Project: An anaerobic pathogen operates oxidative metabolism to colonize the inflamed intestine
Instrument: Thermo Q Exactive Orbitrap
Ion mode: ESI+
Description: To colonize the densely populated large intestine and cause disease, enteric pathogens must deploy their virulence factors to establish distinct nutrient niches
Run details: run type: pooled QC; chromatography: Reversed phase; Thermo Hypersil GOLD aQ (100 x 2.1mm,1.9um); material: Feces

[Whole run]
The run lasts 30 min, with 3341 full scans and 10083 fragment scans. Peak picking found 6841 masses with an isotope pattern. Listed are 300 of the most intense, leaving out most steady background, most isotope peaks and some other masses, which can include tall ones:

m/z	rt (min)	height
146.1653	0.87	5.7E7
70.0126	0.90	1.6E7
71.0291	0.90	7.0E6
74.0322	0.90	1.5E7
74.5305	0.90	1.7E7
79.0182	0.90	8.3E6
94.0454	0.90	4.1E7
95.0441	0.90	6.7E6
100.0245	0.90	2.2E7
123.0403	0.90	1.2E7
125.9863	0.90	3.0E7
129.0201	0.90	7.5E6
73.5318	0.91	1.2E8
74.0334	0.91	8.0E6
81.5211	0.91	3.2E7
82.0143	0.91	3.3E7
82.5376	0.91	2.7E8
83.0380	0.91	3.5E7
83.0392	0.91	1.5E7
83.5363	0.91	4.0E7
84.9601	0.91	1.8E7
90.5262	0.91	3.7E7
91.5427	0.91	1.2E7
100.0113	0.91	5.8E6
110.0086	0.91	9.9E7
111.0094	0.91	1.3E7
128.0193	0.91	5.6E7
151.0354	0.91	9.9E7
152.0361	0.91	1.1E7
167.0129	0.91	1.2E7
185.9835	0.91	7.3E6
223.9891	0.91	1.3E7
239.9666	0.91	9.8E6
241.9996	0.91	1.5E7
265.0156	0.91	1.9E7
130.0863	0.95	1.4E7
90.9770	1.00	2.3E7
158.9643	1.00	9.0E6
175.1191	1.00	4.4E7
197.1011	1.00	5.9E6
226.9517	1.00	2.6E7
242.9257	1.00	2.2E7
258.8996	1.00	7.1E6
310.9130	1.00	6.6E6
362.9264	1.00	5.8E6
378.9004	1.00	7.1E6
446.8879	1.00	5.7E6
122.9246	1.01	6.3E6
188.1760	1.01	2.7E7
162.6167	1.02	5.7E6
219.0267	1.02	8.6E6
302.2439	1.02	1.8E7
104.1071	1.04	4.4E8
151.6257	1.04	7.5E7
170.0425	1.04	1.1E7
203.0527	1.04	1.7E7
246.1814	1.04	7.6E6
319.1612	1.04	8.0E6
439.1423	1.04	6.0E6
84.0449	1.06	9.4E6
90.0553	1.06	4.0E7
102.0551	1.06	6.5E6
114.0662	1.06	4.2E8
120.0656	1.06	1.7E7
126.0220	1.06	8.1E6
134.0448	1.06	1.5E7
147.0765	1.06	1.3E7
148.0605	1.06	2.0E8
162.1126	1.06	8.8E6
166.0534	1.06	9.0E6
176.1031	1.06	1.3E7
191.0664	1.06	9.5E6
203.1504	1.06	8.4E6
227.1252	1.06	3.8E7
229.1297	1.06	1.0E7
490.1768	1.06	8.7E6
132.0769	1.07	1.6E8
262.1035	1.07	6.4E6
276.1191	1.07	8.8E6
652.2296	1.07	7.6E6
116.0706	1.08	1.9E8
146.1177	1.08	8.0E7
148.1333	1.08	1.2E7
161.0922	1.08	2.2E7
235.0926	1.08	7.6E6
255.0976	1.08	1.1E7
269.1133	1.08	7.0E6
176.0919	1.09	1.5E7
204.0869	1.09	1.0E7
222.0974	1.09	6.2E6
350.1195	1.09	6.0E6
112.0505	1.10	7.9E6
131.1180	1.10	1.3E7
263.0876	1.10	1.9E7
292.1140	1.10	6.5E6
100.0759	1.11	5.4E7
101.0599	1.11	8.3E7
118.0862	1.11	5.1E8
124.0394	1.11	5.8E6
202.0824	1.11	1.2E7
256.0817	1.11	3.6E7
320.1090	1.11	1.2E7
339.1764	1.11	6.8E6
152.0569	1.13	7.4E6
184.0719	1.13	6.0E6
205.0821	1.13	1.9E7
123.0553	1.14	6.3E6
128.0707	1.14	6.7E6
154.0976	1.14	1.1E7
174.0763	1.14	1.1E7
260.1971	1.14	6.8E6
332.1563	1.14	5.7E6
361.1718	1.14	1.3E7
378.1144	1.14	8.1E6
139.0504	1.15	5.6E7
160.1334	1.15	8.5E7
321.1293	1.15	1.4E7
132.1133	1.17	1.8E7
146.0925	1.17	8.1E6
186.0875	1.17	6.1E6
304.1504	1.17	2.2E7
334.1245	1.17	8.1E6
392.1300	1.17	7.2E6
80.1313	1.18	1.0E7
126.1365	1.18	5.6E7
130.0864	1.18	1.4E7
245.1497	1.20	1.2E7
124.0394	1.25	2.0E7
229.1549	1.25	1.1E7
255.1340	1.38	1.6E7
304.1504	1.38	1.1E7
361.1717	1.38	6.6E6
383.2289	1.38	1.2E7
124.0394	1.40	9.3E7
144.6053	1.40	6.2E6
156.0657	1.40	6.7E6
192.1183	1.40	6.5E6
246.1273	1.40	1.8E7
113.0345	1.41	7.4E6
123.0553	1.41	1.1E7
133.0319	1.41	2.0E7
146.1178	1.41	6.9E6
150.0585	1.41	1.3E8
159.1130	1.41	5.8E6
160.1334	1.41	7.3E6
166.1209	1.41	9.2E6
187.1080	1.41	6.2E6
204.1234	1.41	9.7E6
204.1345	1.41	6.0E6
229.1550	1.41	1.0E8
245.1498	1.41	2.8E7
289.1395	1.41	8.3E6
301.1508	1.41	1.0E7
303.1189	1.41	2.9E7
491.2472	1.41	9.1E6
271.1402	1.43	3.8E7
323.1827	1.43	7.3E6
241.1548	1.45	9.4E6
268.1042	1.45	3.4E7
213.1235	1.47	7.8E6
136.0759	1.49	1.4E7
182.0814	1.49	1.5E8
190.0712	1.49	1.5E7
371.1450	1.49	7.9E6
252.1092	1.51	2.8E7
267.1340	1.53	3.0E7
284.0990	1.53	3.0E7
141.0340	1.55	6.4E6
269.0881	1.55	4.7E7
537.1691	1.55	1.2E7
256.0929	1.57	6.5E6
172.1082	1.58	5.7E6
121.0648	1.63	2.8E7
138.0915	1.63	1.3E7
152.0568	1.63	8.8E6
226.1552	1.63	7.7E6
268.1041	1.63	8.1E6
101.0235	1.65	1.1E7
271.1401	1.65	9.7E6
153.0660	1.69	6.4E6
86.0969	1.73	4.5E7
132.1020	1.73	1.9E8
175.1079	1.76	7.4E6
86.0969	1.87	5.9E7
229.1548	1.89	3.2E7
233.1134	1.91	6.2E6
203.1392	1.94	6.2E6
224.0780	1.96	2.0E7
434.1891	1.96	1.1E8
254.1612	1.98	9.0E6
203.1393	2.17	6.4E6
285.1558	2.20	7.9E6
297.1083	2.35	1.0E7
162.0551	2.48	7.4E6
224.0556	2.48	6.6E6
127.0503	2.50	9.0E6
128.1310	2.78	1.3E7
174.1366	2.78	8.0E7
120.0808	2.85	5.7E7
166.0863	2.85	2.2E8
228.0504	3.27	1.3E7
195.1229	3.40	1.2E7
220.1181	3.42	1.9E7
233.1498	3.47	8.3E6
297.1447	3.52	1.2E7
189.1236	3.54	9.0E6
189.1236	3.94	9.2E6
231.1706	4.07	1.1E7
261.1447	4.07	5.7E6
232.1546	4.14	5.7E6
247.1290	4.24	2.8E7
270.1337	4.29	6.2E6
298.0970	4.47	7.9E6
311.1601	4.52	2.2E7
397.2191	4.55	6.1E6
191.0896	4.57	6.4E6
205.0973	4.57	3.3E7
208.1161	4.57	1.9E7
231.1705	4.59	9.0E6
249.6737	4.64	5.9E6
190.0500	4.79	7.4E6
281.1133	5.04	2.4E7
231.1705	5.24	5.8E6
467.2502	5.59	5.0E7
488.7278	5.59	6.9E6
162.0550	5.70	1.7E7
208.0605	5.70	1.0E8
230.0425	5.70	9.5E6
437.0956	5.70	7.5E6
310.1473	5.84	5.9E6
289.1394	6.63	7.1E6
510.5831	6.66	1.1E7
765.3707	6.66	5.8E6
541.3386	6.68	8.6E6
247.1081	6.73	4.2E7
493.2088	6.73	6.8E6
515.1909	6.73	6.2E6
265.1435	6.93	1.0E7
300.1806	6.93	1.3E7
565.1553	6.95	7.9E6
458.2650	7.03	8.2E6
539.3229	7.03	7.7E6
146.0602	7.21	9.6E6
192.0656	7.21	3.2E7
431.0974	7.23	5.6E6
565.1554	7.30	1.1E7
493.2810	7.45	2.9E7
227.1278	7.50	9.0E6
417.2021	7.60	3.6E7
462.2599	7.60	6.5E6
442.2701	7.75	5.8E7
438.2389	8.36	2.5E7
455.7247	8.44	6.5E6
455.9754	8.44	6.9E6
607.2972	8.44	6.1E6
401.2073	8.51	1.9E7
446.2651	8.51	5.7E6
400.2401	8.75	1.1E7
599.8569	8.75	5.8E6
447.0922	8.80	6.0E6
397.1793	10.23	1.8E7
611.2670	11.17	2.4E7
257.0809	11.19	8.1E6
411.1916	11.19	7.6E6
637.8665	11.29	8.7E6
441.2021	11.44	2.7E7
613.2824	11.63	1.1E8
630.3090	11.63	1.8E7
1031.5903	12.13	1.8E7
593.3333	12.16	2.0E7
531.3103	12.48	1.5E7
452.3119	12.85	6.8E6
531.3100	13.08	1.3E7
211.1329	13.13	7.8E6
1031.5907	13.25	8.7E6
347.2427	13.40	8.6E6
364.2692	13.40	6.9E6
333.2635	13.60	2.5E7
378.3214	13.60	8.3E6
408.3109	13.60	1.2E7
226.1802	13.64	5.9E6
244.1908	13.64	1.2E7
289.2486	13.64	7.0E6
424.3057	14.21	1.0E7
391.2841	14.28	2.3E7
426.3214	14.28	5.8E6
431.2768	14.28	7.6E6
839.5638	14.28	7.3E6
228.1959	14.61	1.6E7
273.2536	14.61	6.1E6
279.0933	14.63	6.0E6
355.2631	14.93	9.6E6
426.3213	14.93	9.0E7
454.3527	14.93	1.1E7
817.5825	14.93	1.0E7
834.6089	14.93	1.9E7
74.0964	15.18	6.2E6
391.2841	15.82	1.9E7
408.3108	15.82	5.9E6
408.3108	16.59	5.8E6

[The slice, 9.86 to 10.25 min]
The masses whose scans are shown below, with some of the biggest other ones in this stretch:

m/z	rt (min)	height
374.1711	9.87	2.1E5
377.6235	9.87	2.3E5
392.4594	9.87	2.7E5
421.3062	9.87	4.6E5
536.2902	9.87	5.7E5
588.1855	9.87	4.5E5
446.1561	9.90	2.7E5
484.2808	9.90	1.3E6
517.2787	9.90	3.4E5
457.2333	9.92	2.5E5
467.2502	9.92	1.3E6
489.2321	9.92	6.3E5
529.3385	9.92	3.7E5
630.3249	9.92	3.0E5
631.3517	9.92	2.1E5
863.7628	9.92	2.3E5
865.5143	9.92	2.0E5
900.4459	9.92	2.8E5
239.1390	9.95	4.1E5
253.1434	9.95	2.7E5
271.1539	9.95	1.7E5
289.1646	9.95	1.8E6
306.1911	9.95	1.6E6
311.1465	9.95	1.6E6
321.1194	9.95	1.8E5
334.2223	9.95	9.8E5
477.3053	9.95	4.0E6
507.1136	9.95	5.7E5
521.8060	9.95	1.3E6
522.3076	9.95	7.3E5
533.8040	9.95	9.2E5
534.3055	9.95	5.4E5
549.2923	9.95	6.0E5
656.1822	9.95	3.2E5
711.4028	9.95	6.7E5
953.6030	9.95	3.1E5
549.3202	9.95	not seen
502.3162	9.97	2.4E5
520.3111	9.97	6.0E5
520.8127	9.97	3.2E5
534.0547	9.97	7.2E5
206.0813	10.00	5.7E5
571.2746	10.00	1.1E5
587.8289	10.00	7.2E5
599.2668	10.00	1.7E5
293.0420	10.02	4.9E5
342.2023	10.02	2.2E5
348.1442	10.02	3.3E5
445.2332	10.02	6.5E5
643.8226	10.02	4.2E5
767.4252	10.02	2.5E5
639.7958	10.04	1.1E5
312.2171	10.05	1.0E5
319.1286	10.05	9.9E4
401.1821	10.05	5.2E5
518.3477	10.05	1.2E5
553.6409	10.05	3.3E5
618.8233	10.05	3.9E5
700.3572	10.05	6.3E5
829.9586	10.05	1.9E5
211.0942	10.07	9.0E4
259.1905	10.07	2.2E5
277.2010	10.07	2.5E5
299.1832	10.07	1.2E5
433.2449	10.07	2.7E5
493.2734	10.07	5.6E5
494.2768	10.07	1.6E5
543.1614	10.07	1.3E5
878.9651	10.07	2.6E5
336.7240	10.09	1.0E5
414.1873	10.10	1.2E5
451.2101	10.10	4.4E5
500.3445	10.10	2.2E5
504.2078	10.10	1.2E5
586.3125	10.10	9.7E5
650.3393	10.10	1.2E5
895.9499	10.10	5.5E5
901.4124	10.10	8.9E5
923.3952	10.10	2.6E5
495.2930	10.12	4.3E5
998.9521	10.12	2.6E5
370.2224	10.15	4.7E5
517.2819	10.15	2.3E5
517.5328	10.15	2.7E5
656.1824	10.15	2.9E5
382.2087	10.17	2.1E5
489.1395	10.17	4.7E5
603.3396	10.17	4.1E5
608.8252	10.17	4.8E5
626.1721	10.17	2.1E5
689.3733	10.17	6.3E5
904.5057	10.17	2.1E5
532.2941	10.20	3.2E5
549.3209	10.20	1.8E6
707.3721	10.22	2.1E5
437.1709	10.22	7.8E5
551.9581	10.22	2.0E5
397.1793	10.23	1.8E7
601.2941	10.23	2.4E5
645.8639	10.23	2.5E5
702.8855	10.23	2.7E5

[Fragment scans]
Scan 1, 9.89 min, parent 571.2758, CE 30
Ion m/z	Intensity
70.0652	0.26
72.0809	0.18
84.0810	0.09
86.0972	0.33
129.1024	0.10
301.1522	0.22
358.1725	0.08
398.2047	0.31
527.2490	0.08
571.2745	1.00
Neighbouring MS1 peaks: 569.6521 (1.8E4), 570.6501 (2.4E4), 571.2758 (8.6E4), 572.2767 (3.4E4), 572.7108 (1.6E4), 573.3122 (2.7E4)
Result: Ion formula probably C27H40N4NaO8+. Another ion of the same compound would help confirm this. (p = 0.56).
Assigned peaks:
70.0652 C4H8N+
72.0809 C4H10N+
84.0810 C5H10N+
86.0972 C5H12N+
129.1024 C6H13N2O+
301.1522 C15H22N2NaO3+
398.2047 C20H29N3NaO4+
571.2745 C27H40N4NaO8+ (precursor)

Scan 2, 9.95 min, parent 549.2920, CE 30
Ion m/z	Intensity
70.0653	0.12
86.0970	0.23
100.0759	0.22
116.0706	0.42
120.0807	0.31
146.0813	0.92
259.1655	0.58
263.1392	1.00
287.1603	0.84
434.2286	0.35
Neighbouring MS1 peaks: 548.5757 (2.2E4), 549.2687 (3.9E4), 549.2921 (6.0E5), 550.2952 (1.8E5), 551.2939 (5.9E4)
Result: Ion C27H41N4O8+, likely [M+H]+ of C27H40N4O8; structure open. (p = 0.97). Class: Carboxylic acids and derivatives.
Assigned peaks:
70.0653 C4H8N+
86.0970 C5H12N+
100.0759 C5H10NO+
116.0706 C5H10NO2+
120.0807 C8H10N+
146.0813 C6H12NO3+
259.1655 C12H23N2O4+
263.1392 C14H19N2O3+
287.1603 C13H23N2O5+
434.2286 C22H32N3O6+

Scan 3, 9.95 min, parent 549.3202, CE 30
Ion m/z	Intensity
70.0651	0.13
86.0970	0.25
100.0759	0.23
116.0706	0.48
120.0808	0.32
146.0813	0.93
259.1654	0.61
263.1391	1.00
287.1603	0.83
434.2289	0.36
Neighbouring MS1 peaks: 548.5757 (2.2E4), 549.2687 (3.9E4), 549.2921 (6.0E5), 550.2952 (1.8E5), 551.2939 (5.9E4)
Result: Fragments with one fitting formula: 146.0813 C6H12NO3+, 120.0808 C8H10N+, 116.0706 C5H10NO2+, 100.0759 C5H10NO+, 86.0970 C5H12N+, 70.0651 C4H8N+. Possible markers: 120.0808 (phenylalanine immonium), 86.0970 (leucine or isoleucine immonium). Ranked ion formulas (unconfirmed): C26H49N2O8S+, score 0.44. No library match.

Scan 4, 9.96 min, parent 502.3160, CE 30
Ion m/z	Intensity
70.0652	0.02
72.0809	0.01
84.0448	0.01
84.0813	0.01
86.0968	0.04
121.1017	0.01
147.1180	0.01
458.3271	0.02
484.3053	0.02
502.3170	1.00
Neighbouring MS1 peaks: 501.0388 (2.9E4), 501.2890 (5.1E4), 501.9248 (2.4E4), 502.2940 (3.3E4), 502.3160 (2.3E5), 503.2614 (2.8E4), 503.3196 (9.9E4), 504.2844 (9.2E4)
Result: Ion formula probably C29H44NO6+. This scan alone may not settle the call. (p = 0.81).
Assigned peaks:
70.0652 C4H8N+
72.0809 C4H10N+
84.0448 C4H6NO+
84.0813 C5H10N+
86.0968 C5H12N+
121.1017 C9H13+
458.3271 C28H44NO4+
484.3053 C29H42NO5+
502.3170 C29H44NO6+ (precursor)

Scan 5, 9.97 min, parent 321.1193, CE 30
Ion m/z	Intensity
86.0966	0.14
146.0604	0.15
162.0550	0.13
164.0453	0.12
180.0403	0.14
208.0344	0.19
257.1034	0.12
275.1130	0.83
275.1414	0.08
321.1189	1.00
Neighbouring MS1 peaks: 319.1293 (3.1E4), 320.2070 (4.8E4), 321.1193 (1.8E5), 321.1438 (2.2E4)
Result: Ion C14H17N4O5+, likely [M+H]+ of C14H16N4O5; structure open.

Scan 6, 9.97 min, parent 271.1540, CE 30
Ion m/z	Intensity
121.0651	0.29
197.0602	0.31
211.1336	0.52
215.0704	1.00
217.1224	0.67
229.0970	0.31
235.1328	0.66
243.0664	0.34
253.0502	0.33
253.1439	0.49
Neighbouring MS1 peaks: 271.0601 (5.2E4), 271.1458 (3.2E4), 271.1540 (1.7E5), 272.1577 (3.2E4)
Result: Ion formula probably C14H23O5+. (p = 0.66).
Assigned peaks:
121.0651 C8H9O+
211.1336 C12H19O3+
217.1224 C14H17O2+
235.1328 C14H19O3+
253.1439 C14H21O4+

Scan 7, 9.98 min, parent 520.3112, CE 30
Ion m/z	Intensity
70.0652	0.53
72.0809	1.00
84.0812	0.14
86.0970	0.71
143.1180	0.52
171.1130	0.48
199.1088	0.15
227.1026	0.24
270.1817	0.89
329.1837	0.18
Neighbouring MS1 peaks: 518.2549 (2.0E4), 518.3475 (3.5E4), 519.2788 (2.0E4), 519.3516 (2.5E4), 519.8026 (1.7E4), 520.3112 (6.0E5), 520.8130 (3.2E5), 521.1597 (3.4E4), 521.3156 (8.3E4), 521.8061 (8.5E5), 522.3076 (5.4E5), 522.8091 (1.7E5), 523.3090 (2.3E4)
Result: Fragments with one fitting formula: 171.1130 C8H15N2O2+, 143.1180 C7H15N2O+, 86.0970 C5H12N+, 84.0812 C5H10N+, 72.0809 C4H10N+, 70.0652 C4H8N+. Possible markers: 86.0970 (leucine or isoleucine immonium), 70.0652 (proline immonium). No confident formula. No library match.

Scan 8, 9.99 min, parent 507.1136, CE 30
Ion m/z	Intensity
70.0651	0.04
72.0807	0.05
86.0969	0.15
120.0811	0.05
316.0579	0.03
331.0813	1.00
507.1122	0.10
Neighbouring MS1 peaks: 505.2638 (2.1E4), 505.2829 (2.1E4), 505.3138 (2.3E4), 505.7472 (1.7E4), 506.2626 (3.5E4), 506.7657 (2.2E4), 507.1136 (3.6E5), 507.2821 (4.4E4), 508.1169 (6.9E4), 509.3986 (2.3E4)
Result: Precursor loses C6H8O6 to 331.0813. Fragments with one fitting formula: 120.0811 C8H10N+, 86.0969 C5H12N+, 72.0807 C4H10N+. No confident formula. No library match.

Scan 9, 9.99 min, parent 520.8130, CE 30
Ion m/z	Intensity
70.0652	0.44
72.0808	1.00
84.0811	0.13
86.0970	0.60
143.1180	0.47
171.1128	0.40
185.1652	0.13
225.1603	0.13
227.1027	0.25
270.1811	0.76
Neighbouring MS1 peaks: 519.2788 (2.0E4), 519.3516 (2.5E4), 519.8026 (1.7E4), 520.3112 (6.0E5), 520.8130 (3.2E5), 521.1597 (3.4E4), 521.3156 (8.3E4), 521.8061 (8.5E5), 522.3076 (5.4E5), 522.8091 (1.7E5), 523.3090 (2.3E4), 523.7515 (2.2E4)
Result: Fragments with one fitting formula: 171.1128 C8H15N2O2+, 143.1180 C7H15N2O+, 86.0970 C5H12N+, 84.0811 C5H10N+, 72.0808 C4H10N+, 70.0652 C4H8N+. Possible markers: 86.0970 (leucine or isoleucine immonium), 70.0652 (proline immonium). No confident formula. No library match. The spectrum may be mixed.

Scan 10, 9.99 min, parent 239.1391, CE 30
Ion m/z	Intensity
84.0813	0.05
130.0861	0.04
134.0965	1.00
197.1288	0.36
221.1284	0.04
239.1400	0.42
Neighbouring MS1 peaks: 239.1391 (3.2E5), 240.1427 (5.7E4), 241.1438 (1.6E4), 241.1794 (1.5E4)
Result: Ion C12H19N2O3+, likely [M+H]+ of C12H18N2O3; structure open. (p = 0.98). Class: Carboxylic acids and derivatives.
Assigned peaks:
84.0813 C5H10N+
134.0965 C9H12N+
197.1288 C10H17N2O2+
239.1400 C12H19N2O3+ (precursor)
Possible structures for C12H18N2O3 [M+H]+ (probability):
0.13 CC(=O)NC(CCCCn1cccc1)C(=O)O (in silico)
0.06 CC(=O)c1cccn1CCCCC(N)C(=O)O (in silico)
0.81 none of these

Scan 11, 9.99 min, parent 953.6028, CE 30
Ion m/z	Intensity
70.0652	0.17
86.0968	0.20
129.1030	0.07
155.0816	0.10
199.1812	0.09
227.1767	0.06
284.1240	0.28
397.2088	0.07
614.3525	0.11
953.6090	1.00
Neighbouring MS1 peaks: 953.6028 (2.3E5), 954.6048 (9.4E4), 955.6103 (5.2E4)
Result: Ion C45H81N10O12+, likely [M+H]+ of C45H80N10O12; structure open. (p = 0.87).
Assigned peaks:
70.0652 C4H8N+
86.0968 C5H12N+
129.1030 C6H13N2O+
155.0816 C7H11N2O2+
199.1812 C11H23N2O+
284.1240 C12H18N3O5+
953.6090 C45H81N10O12+ (precursor)

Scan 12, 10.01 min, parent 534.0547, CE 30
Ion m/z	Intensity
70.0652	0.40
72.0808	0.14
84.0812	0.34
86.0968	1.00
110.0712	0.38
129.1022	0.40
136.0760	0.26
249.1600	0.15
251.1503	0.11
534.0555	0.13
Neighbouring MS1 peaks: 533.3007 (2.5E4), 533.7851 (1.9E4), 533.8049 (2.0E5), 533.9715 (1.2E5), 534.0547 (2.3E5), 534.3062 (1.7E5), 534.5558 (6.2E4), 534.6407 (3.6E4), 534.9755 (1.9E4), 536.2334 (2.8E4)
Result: Fragments with one fitting formula: 136.0760 C8H10NO+, 129.1022 C6H13N2O+, 110.0712 C5H8N3+, 86.0968 C5H12N+, 84.0812 C5H10N+, 72.0808 C4H10N+, 70.0652 C4H8N+. Possible markers: 136.0760 (tyrosine immonium), 110.0712 (histidine immonium), 86.0968 (leucine or isoleucine immonium). No confident formula. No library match. The spectrum may be mixed.

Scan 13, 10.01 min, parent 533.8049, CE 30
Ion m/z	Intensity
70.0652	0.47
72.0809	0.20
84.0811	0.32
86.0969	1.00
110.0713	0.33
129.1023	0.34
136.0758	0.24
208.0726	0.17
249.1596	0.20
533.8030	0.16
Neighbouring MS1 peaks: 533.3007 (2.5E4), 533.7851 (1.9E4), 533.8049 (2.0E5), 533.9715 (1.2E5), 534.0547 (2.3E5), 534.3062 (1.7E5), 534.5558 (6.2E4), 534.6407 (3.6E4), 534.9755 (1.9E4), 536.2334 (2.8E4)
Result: Fragments with one fitting formula: 136.0758 C8H10NO+, 129.1023 C6H13N2O+, 110.0713 C5H8N3+, 86.0969 C5H12N+, 84.0811 C5H10N+, 72.0809 C4H10N+, 70.0652 C4H8N+. Possible markers: 136.0758 (tyrosine immonium), 110.0713 (histidine immonium), 86.0969 (leucine or isoleucine immonium). No confident formula. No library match. The spectrum may be mixed.

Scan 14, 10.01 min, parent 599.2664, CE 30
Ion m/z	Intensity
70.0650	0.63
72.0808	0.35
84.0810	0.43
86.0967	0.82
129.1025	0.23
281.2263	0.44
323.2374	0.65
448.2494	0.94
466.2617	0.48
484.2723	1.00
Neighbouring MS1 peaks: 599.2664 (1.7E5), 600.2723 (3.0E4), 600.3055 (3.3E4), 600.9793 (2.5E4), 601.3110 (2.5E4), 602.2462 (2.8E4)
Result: Fragments with one fitting formula: 129.1025 C6H13N2O+, 86.0967 C5H12N+, 84.0810 C5H10N+, 72.0808 C4H10N+, 70.0650 C4H8N+. Possible markers: 86.0967 (leucine or isoleucine immonium), 84.0810 (lysine or pipecolate immonium), 70.0650 (proline immonium). Ranked ion formulas (unconfirmed): C32H38F3N4O2S+, score 0.13. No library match.

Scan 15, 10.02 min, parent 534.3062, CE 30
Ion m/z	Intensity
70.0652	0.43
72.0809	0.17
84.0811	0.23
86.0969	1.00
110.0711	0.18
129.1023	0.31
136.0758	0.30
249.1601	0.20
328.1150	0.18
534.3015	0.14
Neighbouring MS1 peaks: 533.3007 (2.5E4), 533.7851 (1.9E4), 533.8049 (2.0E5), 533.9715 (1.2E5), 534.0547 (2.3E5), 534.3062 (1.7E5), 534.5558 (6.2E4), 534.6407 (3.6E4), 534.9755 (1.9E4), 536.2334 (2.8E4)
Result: Fragments with one fitting formula: 136.0758 C8H10NO+, 129.1023 C6H13N2O+, 110.0711 C5H8N3+, 86.0969 C5H12N+, 84.0811 C5H10N+, 72.0809 C4H10N+, 70.0652 C4H8N+. Possible markers: 136.0758 (tyrosine immonium), 110.0711 (histidine immonium), 86.0969 (leucine or isoleucine immonium). No confident formula. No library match. The spectrum may be mixed.

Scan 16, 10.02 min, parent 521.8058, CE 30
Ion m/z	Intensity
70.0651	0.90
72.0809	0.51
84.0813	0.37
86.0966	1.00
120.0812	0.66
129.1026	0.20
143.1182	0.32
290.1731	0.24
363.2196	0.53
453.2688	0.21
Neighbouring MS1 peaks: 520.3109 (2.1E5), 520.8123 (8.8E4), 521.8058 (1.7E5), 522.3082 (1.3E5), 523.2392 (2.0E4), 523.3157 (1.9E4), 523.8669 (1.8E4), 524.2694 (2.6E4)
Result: Fragments with one fitting formula: 143.1182 C7H15N2O+, 129.1026 C6H13N2O+, 120.0812 C8H10N+, 86.0966 C5H12N+, 84.0813 C5H10N+, 72.0809 C4H10N+, 70.0651 C4H8N+. Possible markers: 120.0812 (phenylalanine immonium), 86.0966 (leucine or isoleucine immonium), 84.0813 (lysine or pipecolate immonium). No confident formula. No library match.

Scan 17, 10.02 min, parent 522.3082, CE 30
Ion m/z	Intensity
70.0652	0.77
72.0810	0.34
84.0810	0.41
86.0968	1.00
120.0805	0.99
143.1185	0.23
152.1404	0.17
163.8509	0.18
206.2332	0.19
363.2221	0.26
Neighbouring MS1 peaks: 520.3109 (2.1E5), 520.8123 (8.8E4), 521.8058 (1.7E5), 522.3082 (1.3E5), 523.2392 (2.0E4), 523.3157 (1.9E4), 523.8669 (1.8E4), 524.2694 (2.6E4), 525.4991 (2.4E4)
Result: Fragments with one fitting formula: 143.1185 C7H15N2O+, 120.0805 C8H10N+, 86.0968 C5H12N+, 84.0810 C5H10N+, 72.0810 C4H10N+, 70.0652 C4H8N+. Possible markers: 120.0805 (phenylalanine immonium), 86.0968 (leucine or isoleucine immonium), 84.0810 (lysine or pipecolate immonium). Ranked ion formulas (unconfirmed): C20H50N3O8P2+, score 0.24; C29H40N5O4+, score 0.18. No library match. The spectrum may be mixed.

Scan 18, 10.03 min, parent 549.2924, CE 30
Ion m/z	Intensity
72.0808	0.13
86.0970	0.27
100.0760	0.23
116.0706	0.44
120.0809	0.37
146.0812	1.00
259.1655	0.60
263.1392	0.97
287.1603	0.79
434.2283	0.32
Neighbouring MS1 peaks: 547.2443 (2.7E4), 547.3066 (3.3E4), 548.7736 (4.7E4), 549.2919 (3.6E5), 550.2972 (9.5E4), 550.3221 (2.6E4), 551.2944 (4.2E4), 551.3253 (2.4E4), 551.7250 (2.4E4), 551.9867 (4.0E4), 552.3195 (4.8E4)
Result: Ion C27H41N4O8+, likely [M+H]+ of C27H40N4O8; structure open. (p = 0.97). Class: Carboxylic acids and derivatives.
Assigned peaks:
72.0808 C4H10N+
86.0970 C5H12N+
100.0760 C5H10NO+
116.0706 C5H10NO2+
120.0809 C8H10N+
146.0812 C6H12NO3+
259.1655 C12H23N2O4+
263.1392 C14H19N2O3+
287.1603 C13H23N2O5+
434.2283 C22H32N3O6+

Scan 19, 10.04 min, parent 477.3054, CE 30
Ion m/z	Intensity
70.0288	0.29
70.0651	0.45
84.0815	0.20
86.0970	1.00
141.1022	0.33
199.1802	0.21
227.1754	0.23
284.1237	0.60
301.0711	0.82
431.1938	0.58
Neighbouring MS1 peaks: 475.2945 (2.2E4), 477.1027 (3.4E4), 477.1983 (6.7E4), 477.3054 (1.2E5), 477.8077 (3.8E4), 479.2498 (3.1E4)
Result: Likely multiply charged ion. Another ion of the same compound would help confirm this. (p = 0.90) The spectrum may be mixed.

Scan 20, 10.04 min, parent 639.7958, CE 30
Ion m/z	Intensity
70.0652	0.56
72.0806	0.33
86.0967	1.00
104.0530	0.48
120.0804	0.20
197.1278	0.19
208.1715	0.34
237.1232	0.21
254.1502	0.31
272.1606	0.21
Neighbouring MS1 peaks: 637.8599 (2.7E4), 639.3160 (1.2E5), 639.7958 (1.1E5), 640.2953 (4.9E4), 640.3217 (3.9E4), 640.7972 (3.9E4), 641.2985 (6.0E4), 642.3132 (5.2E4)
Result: Fragments with one fitting formula: 86.0967 C5H12N+, 72.0806 C4H10N+, 70.0652 C4H8N+. Possible markers: 86.0967 (leucine or isoleucine immonium), 70.0652 (proline immonium). No confident formula. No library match. The spectrum may be mixed.

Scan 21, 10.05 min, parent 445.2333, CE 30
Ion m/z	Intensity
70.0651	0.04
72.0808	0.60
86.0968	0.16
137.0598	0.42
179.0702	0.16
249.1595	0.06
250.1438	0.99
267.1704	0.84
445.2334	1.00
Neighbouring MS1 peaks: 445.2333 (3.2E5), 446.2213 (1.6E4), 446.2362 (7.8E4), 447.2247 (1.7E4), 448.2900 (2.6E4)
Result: [M+H]+ of C24H32N2O6; best candidate, uncertain: JBIR-94, COc1cc(CCC(=O)NCCCCNC(=O)CCc2ccc(O)c(OC)c2)ccc1O. (p = 0.69). Class: Phenols.
Assigned peaks:
70.0651 C4H8N+
72.0808 C4H10N+
86.0968 C5H12N+
137.0598 C8H9O2+
179.0702 C10H11O3+
249.1595 C14H21N2O2+
250.1438 C14H20NO3+
267.1704 C14H23N2O3+
445.2334 C24H33N2O6+ (precursor)
Possible structures for C24H32N2O6 [M+H]+ (probability):
0.69 JBIR-94, COc1cc(CCC(=O)NCCCCNC(=O)CCc2ccc(O)c(OC)c2)ccc1O
0.31 none of these

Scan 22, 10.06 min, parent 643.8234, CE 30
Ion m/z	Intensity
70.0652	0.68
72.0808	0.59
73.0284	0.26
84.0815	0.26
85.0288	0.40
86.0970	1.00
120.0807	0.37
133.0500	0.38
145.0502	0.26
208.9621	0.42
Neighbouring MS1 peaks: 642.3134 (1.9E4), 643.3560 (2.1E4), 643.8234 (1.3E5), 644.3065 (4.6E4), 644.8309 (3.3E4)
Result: Fragments with one fitting formula: 145.0502 C6H9O4+, 133.0500 C5H9O4+, 120.0807 C8H10N+, 86.0970 C5H12N+, 85.0288 C4H5O2+, 73.0284 C3H5O2+, 72.0808 C4H10N+, 70.0652 C4H8N+. Possible markers: 120.0807 (phenylalanine immonium), 86.0970 (leucine or isoleucine immonium), 70.0652 (proline immonium). No confident formula. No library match.

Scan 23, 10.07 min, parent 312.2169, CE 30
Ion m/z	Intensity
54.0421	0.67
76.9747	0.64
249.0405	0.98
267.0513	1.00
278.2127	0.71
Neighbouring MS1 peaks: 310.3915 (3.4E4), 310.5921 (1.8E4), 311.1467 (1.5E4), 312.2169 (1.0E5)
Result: Ion formula probably C17H30NO4+. Some main peaks are unassigned, so the spectrum may be mixed.

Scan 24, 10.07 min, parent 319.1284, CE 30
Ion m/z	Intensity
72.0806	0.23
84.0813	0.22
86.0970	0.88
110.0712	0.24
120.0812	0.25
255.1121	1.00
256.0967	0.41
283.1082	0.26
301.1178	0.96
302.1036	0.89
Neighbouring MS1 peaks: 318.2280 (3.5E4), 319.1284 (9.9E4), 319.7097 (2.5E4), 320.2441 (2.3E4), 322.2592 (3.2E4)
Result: Ion formula probably C16H19N2O5+. (p = 0.78).
Assigned peaks:
72.0806 C4H10N+
84.0813 C5H10N+
86.0970 C5H12N+
120.0812 C8H10N+
255.1121 C15H15N2O2+
256.0967 C15H14NO3+
283.1082 C16H15N2O3+
301.1178 C16H17N2O4+
302.1036 C16H16NO5+

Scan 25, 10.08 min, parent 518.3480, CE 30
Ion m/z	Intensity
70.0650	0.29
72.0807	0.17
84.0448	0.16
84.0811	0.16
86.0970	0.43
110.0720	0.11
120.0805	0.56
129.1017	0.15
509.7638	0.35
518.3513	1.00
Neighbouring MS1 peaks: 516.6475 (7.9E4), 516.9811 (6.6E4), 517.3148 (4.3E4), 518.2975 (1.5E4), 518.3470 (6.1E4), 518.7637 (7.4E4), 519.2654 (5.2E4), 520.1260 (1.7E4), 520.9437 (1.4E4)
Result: Fragments with one fitting formula: 120.0805 C8H10N+, 86.0970 C5H12N+, 84.0811 C5H10N+, 84.0448 C4H6NO+, 72.0807 C4H10N+, 70.0650 C4H8N+. Possible markers: 120.0805 (phenylalanine immonium), 86.0970 (leucine or isoleucine immonium), 84.0811 (lysine or pipecolate immonium). No confident formula. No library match. The spectrum may be mixed.

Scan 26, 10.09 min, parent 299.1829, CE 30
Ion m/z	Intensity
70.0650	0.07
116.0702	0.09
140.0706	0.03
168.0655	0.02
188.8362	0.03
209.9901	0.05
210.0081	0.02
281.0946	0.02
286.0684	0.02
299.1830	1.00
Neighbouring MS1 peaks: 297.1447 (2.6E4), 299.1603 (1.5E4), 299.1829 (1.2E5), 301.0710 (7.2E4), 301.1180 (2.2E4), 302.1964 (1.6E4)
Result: Fragments with one fitting formula: 70.0650 C4H8N+. Possible markers: 70.0650 (proline immonium). No confident formula. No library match.

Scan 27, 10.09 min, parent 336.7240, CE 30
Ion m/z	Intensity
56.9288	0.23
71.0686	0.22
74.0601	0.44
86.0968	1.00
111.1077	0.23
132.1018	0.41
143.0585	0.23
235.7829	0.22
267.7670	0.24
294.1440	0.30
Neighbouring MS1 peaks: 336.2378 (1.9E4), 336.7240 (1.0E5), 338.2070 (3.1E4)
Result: Fragments with one fitting formula: 132.1018 C6H14NO2+, 86.0968 C5H12N+, 74.0601 C3H8NO+. Possible markers: 86.0968 (leucine or isoleucine immonium). No confident formula. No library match.

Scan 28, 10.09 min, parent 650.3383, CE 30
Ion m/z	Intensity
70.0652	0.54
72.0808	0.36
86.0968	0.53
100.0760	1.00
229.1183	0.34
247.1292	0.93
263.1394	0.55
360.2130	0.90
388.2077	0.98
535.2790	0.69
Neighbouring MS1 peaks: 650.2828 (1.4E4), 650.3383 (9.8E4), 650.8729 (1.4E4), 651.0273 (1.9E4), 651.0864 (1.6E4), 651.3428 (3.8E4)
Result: Ion C31H48N5O10+, likely [M+H]+ of C31H47N5O10; structure open. (p = 0.73).
Assigned peaks:
70.0652 C4H8N+
72.0808 C4H10N+
86.0968 C5H12N+
100.0760 C5H10NO+
229.1183 C10H17N2O4+
247.1292 C10H19N2O5+
263.1394 C14H19N2O3+
360.2130 C16H30N3O6+
388.2077 C17H30N3O7+

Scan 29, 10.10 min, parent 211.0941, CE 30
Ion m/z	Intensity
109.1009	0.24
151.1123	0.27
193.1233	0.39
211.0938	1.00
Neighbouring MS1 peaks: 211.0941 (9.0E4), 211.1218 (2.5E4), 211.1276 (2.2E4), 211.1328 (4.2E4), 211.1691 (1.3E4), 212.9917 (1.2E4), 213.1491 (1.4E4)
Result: Ion formula probably C9H16NaO4+. The spectrum may be mixed.

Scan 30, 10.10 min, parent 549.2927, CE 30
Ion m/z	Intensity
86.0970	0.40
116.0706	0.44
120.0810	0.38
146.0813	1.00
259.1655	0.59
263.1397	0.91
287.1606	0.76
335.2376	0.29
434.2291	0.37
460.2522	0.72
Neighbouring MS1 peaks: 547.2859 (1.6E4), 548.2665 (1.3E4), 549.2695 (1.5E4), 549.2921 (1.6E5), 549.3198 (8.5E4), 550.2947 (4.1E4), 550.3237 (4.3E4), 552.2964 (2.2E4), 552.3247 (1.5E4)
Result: Ion C27H41N4O8+, likely [M+H]+ of C27H40N4O8; structure open. (p = 0.93). Class: Carboxylic acids and derivatives.
Assigned peaks:
86.0970 C5H12N+
116.0706 C5H10NO2+
120.0810 C8H10N+
146.0813 C6H12NO3+
259.1655 C12H23N2O4+
263.1397 C14H19N2O3+
287.1606 C13H23N2O5+
335.2376 C24H31O+
434.2291 C22H32N3O6+
460.2522 C20H36N4O8+•

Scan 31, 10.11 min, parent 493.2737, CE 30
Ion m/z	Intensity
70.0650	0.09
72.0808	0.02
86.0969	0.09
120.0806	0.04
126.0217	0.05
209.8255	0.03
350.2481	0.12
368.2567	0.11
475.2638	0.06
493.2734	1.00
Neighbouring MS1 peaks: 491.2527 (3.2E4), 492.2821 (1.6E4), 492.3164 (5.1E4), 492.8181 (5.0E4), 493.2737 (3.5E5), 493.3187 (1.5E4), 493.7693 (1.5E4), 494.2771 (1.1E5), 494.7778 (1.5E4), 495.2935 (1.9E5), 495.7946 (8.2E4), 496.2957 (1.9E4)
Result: Precursor loses H2O to 475.2638. Ranked ion formulas (unconfirmed): C26H41N2O5S+, score 0.66. Under C26H41N2O5S+: fragment formulas: 475.2638 C26H39N2O4S+, 350.2481 C24H32NO+, 126.0217 C2H8NO3S+, 120.0806 C8H10N+, 86.0969 C5H12N+, 72.0808 C4H10N+, 70.0650 C4H8N+. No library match.

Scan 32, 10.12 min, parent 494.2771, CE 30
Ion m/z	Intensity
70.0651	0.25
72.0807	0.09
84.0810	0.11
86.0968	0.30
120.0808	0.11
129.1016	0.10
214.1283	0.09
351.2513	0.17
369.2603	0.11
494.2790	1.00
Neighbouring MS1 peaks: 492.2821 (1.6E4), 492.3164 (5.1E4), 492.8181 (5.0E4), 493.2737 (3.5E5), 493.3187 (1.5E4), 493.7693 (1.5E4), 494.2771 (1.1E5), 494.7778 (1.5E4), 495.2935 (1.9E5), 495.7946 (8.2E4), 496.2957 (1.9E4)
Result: Fragments with one fitting formula: 120.0808 C8H10N+, 86.0968 C5H12N+, 84.0810 C5H10N+, 72.0807 C4H10N+, 70.0651 C4H8N+. Possible markers: 120.0808 (phenylalanine immonium), 86.0968 (leucine or isoleucine immonium), 84.0810 (lysine or pipecolate immonium). No confident formula. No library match.

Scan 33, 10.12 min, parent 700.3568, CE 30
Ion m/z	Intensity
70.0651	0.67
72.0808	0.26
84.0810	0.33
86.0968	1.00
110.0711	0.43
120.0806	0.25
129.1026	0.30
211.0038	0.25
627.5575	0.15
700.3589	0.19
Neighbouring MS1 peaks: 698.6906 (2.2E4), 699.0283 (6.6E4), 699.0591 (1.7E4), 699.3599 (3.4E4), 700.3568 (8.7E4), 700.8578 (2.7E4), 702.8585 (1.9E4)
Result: Fragments with one fitting formula: 129.1026 C6H13N2O+, 120.0806 C8H10N+, 110.0711 C5H8N3+, 86.0968 C5H12N+, 84.0810 C5H10N+, 72.0808 C4H10N+, 70.0651 C4H8N+. Possible markers: 120.0806 (phenylalanine immonium), 110.0711 (histidine immonium), 86.0968 (leucine or isoleucine immonium). No confident formula. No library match.

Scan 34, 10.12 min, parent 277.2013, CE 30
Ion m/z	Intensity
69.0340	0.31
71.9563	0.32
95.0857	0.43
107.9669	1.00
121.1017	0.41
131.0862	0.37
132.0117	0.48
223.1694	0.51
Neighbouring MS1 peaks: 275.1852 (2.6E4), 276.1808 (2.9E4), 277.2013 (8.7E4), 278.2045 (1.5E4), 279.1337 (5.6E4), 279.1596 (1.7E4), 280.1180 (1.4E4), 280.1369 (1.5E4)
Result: Ion C14H29O5+, likely [M+H]+ of C14H28O5; structure open. This scan alone may not settle the call. (p = 0.93).
Assigned peaks:
69.0340 C4H5O+
95.0857 C7H11+
121.1017 C9H13+
131.0862 C10H11+
223.1694 C14H23O2+

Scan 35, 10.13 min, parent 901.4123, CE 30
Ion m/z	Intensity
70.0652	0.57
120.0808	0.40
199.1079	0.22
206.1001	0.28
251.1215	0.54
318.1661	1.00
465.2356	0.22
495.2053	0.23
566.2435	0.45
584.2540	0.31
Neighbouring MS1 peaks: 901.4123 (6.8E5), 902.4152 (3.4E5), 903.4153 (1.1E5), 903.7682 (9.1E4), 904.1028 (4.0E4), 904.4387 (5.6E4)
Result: Ion formula probably C42H61N8O12S+. (p = 0.69).
Assigned peaks:
70.0652 C4H8N+
120.0808 C8H10N+
318.1661 C13H24N3O6+
Possible structures for C42H60N8O12S [M+H]+ (probability):
0.12 CSCCC(N)C(=O)NC(Cc1ccccc1)C(=O)NC(C)C(=O)NC(CO)C(=O)NC(Cc1ccccc1)C(=O)N1CCCC1C(=O)NC(C(=O)NC(C(=O)O)C(C)O)C(C)O (in silico)
0.88 none of these

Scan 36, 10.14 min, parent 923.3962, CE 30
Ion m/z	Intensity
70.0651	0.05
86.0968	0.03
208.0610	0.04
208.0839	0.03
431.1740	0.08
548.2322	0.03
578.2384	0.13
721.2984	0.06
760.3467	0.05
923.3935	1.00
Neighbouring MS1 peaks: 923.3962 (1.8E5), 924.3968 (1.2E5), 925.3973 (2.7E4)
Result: Fragments with one fitting formula: 86.0968 C5H12N+, 70.0651 C4H8N+. Possible markers: 86.0968 (leucine or isoleucine immonium), 70.0651 (proline immonium). No confident formula. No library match.

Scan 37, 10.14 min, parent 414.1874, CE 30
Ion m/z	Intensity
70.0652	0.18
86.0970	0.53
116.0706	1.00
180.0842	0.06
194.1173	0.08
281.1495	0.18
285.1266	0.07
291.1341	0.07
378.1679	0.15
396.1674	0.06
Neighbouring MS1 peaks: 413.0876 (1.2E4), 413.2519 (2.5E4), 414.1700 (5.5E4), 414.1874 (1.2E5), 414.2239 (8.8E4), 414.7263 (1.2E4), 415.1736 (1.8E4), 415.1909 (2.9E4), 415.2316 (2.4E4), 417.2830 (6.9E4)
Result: Fragments with one fitting formula: 116.0706 C5H10NO2+, 86.0970 C5H12N+, 70.0652 C4H8N+. Possible markers: 86.0970 (leucine or isoleucine immonium), 70.0652 (proline immonium). Ranked ion formulas (unconfirmed): C18H28N3O8+, score 0.40. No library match. The spectrum may be mixed.

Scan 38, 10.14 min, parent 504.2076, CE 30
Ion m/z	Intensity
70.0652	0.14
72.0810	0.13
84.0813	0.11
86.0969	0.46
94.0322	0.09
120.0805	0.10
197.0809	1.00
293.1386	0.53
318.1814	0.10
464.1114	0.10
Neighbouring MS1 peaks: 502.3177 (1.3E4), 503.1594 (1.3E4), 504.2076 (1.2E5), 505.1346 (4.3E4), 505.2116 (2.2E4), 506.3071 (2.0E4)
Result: Precursor ion composition C22H34NO12+; no structure assigned.
Assigned peaks:
197.0809 C10H13O4+
293.1386 C16H21O5+

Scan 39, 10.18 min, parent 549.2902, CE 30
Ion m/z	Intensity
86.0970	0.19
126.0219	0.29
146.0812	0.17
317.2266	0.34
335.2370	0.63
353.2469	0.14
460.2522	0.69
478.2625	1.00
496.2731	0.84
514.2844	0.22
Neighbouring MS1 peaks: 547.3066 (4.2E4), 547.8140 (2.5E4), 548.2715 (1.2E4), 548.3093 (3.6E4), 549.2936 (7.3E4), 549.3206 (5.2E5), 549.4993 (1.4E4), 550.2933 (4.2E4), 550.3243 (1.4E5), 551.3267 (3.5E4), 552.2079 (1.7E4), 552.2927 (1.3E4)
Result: Ion C27H41N4O8+, likely [M+H]+ of C27H40N4O8; structure open. This scan alone may not settle the call. (p = 0.83) The spectrum may be mixed.
Assigned peaks:
86.0970 C5H12N+
146.0812 C6H12NO3+
317.2266 C24H29+
335.2370 C24H31O+
460.2522 C20H36N4O8+•

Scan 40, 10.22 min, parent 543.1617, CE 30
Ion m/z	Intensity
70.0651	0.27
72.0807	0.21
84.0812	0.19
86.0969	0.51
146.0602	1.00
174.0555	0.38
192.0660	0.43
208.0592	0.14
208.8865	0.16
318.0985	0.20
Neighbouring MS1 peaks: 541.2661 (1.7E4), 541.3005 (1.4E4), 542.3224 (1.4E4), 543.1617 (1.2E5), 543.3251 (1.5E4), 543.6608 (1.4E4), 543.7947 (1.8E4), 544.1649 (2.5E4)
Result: Fragments with one fitting formula: 86.0969 C5H12N+, 84.0812 C5H10N+, 72.0807 C4H10N+, 70.0651 C4H8N+. Possible markers: 86.0969 (leucine or isoleucine immonium), 84.0812 (lysine or pipecolate immonium), 70.0651 (proline immonium). Ranked ion formulas (unconfirmed): C26H27N2O11+, score 0.22; C27H31N2O6S2+, score 0.09. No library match.

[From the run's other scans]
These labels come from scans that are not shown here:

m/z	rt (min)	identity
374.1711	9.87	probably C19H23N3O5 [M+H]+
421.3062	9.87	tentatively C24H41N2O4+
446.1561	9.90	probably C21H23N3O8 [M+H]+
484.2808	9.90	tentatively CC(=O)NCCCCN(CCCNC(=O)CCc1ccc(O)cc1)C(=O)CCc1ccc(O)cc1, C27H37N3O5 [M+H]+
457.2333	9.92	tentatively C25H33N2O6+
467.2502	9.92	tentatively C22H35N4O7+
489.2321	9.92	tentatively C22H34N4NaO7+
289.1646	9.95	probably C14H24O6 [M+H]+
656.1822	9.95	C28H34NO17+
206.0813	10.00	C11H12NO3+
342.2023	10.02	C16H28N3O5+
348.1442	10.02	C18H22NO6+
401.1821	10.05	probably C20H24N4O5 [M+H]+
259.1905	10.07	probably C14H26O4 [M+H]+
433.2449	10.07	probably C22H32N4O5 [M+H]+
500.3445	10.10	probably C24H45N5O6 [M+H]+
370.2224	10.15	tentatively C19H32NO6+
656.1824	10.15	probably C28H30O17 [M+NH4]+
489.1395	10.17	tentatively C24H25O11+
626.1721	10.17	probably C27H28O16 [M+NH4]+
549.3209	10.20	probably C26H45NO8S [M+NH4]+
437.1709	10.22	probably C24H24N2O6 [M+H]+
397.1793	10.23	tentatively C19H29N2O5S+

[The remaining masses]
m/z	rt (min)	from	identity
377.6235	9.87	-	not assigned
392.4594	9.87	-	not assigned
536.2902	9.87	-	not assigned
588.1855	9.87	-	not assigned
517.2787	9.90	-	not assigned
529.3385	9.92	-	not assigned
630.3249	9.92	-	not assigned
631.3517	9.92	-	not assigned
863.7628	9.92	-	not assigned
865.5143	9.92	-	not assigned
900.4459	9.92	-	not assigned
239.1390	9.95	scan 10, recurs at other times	probably C12H18N2O3 [M+H]+ (perhaps background, or a peak's tail)
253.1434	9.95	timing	probably [M+H-2H2O]+ of the molecule that gives 289.1646 (C14H24O6)
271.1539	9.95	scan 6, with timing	probably [M+H-H2O]+ of the molecule that gives 289.1646 (C14H24O6)
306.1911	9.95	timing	probably [M+NH4]+ of the molecule that gives 289.1646 (C14H24O6)
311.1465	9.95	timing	probably [M+Na]+ of the molecule that gives 289.1646 (C14H24O6)
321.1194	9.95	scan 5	probably C14H16N4O5 [M+H]+
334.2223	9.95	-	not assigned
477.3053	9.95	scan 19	probably a multiply charged ion
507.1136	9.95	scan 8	not assigned
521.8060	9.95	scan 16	not assigned
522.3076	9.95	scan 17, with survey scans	probably an isotope peak of 521.8060
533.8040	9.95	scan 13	not assigned
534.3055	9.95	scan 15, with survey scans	probably an isotope peak of 533.8040
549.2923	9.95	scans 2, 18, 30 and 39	probably C27H40N4O8 [M+H]+
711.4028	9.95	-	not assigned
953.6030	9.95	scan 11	probably C45H80N10O12 [M+H]+
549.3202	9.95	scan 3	not assigned
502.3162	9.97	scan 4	tentatively C29H44NO6+
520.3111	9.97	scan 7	not assigned
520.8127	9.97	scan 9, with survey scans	probably an isotope peak of 520.3111
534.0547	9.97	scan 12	not assigned
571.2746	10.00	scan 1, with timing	probably [M+Na]+ of the molecule that gives 549.2923 (C27H40N4O8)
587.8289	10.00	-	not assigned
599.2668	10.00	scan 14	not assigned
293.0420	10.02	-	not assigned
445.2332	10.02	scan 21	tentatively JBIR-94, C24H32N2O6 [M+H]+
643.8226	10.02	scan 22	not assigned
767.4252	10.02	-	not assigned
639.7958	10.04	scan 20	not assigned
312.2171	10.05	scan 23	tentatively C17H30NO4+ (the spectrum may be mixed)
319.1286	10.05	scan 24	tentatively C16H19N2O5+
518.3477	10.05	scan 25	not assigned
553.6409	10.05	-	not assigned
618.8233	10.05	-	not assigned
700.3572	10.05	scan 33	not assigned
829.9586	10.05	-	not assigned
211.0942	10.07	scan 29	tentatively C9H16NaO4+ (the spectrum may be mixed)
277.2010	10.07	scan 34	probably C14H28O5 [M+H]+
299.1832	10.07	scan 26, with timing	probably [M+Na]+ of the molecule that gives 277.2010 (C14H28O5)
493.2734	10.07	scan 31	not assigned
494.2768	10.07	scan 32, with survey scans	probably an isotope peak of 493.2734
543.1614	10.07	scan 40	not assigned
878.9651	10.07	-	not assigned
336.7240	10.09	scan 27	not assigned
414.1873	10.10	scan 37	not assigned
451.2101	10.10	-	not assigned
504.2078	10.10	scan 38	C22H34NO12+
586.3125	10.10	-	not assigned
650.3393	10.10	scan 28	probably C31H47N5O10 [M+H]+
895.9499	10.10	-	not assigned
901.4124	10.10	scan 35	tentatively C42H61N8O12S+
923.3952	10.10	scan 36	not assigned
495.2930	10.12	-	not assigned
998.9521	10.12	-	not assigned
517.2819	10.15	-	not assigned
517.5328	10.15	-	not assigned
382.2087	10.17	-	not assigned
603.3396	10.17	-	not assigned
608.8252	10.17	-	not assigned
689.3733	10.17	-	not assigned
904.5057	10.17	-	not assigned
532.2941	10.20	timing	probably [M+H]+ of the molecule that gives 549.3209 (C26H45NO8S)
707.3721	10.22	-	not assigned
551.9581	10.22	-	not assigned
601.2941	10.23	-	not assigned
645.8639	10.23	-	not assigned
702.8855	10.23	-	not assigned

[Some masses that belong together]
- At 9.95 min, 2 masses probably come from one molecule, C27H40N4O8: 549.2923 [M+H]+ and 571.2746 [M+Na]+.
- At 9.95 min, 5 masses probably come from one molecule, C14H24O6: 289.1646 [M+H]+, 311.1465 [M+Na]+, 306.1911 [M+NH4]+, 271.1539 [M+H-H2O]+ and 253.1434 [M+H-2H2O]+.
- At 10.07 min, 2 masses probably come from one molecule, C14H28O5: 277.2010 [M+H]+ and 299.1832 [M+Na]+.
- At 10.20 min, 2 masses probably come from one molecule, C26H45NO8S: 549.3209 [M+NH4]+ and 532.2941 [M+H]+.